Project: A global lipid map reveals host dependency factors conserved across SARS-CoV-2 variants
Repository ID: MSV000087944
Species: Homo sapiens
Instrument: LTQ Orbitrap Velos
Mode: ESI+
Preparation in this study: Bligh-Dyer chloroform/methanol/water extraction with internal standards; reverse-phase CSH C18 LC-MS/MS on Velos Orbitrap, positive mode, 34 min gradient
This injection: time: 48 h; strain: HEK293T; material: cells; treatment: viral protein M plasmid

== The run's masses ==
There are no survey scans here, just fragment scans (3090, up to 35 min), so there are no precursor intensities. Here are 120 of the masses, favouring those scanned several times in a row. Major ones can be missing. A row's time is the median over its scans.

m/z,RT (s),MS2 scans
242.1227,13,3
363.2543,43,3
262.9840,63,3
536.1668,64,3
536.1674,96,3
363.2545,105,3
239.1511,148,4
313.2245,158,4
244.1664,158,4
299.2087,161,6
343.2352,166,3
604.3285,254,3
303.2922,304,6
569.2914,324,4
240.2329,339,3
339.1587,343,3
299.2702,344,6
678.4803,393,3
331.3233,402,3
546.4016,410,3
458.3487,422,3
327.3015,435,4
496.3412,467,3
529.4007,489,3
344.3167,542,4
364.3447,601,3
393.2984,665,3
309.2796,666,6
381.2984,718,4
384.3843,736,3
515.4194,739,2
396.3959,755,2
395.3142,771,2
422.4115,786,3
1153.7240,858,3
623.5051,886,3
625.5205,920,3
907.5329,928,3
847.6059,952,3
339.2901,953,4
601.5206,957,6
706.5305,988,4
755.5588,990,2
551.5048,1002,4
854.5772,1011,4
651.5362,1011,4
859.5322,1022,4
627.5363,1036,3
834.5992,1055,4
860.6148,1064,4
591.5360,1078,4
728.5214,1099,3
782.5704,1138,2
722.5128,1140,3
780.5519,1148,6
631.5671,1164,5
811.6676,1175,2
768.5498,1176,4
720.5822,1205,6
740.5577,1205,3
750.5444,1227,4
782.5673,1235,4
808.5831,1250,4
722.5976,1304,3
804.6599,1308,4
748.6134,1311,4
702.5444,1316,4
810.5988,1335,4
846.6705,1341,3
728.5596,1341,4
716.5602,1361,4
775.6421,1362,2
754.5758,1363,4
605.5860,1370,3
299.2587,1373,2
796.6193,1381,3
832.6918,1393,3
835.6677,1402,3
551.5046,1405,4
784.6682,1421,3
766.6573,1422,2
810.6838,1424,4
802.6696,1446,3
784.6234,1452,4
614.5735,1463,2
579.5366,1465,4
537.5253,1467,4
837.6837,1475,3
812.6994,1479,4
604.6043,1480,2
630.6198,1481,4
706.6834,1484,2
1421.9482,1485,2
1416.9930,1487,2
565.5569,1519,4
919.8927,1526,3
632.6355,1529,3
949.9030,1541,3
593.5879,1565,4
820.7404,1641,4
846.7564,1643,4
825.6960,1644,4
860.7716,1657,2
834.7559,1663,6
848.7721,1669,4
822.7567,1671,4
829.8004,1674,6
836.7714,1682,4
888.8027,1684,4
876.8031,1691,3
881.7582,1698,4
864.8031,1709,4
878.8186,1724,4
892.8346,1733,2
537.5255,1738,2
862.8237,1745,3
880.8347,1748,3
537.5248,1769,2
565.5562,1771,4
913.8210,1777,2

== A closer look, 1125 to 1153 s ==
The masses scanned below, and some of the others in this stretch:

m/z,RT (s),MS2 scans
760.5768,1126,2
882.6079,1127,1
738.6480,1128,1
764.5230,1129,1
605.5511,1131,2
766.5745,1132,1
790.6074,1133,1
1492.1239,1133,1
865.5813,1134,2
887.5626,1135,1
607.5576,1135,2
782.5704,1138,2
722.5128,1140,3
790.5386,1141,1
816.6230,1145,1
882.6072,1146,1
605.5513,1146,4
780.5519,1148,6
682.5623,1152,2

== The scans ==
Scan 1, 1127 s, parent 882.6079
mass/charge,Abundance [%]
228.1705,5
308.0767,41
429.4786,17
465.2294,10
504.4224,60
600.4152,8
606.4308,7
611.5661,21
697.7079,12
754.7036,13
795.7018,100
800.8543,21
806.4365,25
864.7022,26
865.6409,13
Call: Tentative composition C45H89NO13P+. Another ion of the same compound would help confirm this.

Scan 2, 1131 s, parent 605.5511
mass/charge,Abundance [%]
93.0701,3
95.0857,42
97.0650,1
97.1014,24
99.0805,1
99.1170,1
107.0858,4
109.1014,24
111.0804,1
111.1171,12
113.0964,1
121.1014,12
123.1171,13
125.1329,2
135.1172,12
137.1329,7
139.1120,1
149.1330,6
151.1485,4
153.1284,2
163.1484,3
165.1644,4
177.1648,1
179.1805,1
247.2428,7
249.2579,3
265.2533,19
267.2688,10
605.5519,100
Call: Ion C39H73O4+, likely [M+H-H2O]+ of C39H74O5; structure open. Confidence 0.95. Class: Glycerolipids.
Assigned peaks:
- 93.0701 C7H9+
- 95.0857 C7H11+
- 97.1014 C7H13+
- 107.0858 C8H11+
- 109.1014 C8H13+
- 111.1171 C8H15+
- 121.1014 C9H13+
- 123.1171 C9H15+
- 125.1329 C9H17+
- 135.1172 C10H15+
- 137.1329 C10H17+
- 149.1330 C11H17+
- 151.1485 C11H19+
- 163.1484 C12H19+
- 165.1644 C12H21+
- 247.2428 C18H31+
- 249.2579 C18H33+
- 265.2533 C18H33O+
- 267.2688 C18H35O+
- 605.5519 C39H73O4+ precursor

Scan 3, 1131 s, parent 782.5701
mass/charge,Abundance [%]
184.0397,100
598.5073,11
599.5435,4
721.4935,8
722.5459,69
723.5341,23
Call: Likely the lipid PC 36:4 (C44H80NO8P, [M+H]+). Confidence 0.75.
Assigned peaks:
- 184.0397 C11H6NO2+
- 723.5341 C42H76O7P+ loss of C2H5NO

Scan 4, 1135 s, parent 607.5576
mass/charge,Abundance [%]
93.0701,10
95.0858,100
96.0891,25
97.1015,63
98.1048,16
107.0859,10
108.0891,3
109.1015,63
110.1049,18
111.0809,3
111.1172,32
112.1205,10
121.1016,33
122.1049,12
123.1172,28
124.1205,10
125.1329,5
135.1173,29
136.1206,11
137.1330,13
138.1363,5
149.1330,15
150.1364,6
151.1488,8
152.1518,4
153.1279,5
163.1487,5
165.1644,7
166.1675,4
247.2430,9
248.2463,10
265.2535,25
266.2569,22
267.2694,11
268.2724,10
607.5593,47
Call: By mass alone: 165.1644 C12H21+, 163.1487 C12H19+, 153.1279 C10H17O+, 151.1488 C11H19+, 149.1330 C11H17+, 137.1330 C10H17+, 135.1173 C10H15+, 125.1329 C9H17+, 123.1172 C9H15+, 121.1016 C9H13+, 111.1172 C8H15+, 109.1015 C8H13+, 107.0859 C8H11+, 97.1015 C7H13+, 95.0858 C7H11+, 93.0701 C7H9+. Tentative formulas, best first: C41H71N2O+, score 0.18. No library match.

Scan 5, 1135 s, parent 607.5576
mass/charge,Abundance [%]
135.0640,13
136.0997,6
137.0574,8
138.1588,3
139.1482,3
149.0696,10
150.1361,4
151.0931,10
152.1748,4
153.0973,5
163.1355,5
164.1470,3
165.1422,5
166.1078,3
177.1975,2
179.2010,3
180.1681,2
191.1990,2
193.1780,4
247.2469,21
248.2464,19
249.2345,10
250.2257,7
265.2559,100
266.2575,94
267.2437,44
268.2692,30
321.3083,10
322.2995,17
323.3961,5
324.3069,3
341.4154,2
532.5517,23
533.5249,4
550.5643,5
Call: Tentative composition C39H73O4+. The selected precursor is its M+2 isotope peak.

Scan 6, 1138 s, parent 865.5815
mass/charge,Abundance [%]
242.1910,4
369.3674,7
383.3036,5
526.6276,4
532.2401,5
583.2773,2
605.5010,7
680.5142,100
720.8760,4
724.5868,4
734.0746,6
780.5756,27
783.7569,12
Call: Likely the lipid PI 36:1 (C45H85O13P, [M+H]+). Another ion of the same compound would help confirm this. Confidence 0.74.
Assigned peaks:
- 605.5010 C34H69O8+
- 680.5142 C40H73O6P+•
- 780.5756 C45H80O10+•

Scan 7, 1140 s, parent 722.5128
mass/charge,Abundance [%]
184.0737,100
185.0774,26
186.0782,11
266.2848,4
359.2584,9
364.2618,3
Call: The ion is C41H73NO7P+. Confidence 0.99. Class: Glycerophospholipids.
Assigned peaks:
- 184.0737 C5H15NO4P+
- 266.2848 C18H36N+
- 359.2584 C23H35O3+

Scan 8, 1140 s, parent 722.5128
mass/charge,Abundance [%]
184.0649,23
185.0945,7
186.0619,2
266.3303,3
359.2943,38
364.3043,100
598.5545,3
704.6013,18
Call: Tentative composition C41H73NO7P+. This scan alone may not settle the call.

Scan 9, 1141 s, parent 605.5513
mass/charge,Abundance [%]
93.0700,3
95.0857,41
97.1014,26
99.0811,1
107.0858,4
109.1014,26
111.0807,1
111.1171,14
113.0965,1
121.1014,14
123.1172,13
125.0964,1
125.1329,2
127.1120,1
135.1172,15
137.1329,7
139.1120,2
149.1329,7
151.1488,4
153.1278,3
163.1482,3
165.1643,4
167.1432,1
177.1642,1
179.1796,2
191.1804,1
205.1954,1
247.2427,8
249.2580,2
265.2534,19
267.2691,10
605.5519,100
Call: Ion C39H73O4+, likely [M+H-H2O]+ of C39H74O5; structure open. Confidence 0.95. Class: Glycerolipids.
Assigned peaks:
- 93.0700 C7H9+
- 95.0857 C7H11+
- 97.1014 C7H13+
- 107.0858 C8H11+
- 109.1014 C8H13+
- 111.1171 C8H15+
- 121.1014 C9H13+
- 123.1172 C9H15+
- 125.1329 C9H17+
- 135.1172 C10H15+
- 137.1329 C10H17+
- 139.1120 C9H15O+
- 149.1329 C11H17+
- 151.1488 C11H19+
- 153.1278 C10H17O+
- 163.1482 C12H19+
- 165.1643 C12H21+
- 179.1796 C13H23+
- 247.2427 C18H31+
- 249.2580 C18H33+
- 265.2534 C18H33O+
- 267.2691 C18H35O+
- 605.5519 C39H73O4+ precursor

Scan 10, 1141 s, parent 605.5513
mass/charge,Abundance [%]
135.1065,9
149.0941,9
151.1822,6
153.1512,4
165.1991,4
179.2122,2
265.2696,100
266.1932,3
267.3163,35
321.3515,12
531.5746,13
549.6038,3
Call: Tentative composition C39H73O4+. This scan alone may not settle the call. Much of the strong signal is not assigned to this ion.

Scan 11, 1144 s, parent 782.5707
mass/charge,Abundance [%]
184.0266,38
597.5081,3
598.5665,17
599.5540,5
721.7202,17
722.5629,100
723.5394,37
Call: Tentative composition C44H81NO8P+. This scan alone may not settle the call.

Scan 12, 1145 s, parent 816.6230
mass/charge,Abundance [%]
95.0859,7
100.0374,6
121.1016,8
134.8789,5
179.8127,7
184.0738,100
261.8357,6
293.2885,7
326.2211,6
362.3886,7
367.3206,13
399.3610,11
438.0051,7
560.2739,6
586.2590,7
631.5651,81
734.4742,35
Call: By mass alone: 121.1016 C9H13+, 95.0859 C7H11+. Formula: undetermined. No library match.

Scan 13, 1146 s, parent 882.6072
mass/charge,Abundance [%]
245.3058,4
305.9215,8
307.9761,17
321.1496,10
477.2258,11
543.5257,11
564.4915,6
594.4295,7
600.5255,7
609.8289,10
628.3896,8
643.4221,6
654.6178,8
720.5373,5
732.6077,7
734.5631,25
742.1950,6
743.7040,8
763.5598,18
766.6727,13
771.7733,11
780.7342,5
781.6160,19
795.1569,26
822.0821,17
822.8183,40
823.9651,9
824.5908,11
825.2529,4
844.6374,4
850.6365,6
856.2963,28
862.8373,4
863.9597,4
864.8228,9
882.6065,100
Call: Tentative composition C45H89NO13P+. Another ion of the same compound would help confirm this.

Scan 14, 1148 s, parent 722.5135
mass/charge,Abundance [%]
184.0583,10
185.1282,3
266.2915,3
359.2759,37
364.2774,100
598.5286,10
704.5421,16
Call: Tentative composition C41H73NO7P+.

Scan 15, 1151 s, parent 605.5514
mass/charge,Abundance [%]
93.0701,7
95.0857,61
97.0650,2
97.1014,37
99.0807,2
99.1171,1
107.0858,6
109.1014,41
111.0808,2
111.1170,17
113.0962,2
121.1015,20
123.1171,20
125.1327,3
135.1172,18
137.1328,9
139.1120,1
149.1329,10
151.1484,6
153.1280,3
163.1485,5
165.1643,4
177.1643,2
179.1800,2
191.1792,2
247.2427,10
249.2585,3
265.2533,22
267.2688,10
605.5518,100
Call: The ion is C39H73O4+. Confidence 0.96. Class: Glycerolipids.
Assigned peaks:
- 93.0701 C7H9+
- 95.0857 C7H11+
- 97.1014 C7H13+
- 107.0858 C8H11+
- 109.1014 C8H13+
- 111.1170 C8H15+
- 121.1015 C9H13+
- 123.1171 C9H15+
- 125.1327 C9H17+
- 135.1172 C10H15+
- 137.1328 C10H17+
- 149.1329 C11H17+
- 151.1484 C11H19+
- 153.1280 C10H17O+
- 163.1485 C12H19+
- 165.1643 C12H21+
- 247.2427 C18H31+
- 249.2585 C18H33+
- 265.2533 C18H33O+
- 267.2688 C18H35O+
- 605.5518 C39H73O4+ precursor

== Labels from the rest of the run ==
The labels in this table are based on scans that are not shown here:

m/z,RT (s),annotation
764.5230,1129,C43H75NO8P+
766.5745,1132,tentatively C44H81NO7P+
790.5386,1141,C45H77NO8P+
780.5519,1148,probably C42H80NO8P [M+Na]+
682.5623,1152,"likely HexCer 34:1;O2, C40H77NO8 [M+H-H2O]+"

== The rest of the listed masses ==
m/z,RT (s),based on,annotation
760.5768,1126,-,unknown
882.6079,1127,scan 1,tentatively C45H89NO13P+
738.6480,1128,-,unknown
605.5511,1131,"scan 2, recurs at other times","probably C39H74O5 [M+H-H2O]+ (perhaps background, or a peak's tail)"
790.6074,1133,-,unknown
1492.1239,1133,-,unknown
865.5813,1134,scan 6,"likely PI 36:1, C45H85O13P [M+H]+"
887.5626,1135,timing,probably [M+Na]+ of the molecule that gives 865.5813 (likely PI 36:1)
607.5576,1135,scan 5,perhaps an isotope peak of C39H73O4+
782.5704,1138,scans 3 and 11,"likely PC 36:4, C44H80NO8P [M+H]+"
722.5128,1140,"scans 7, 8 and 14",C41H73NO7P+
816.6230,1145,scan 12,unknown
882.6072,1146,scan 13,tentatively C45H89NO13P+
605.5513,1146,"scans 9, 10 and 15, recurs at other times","probably C39H74O5 [M+H-H2O]+ (perhaps background, or a peak's tail)"

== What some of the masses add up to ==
- At 1134 s, 2 masses probably come from one molecule, likely PI 36:1 (C45H85O13P): 865.5813 [M+H]+ and 887.5626 [M+Na]+.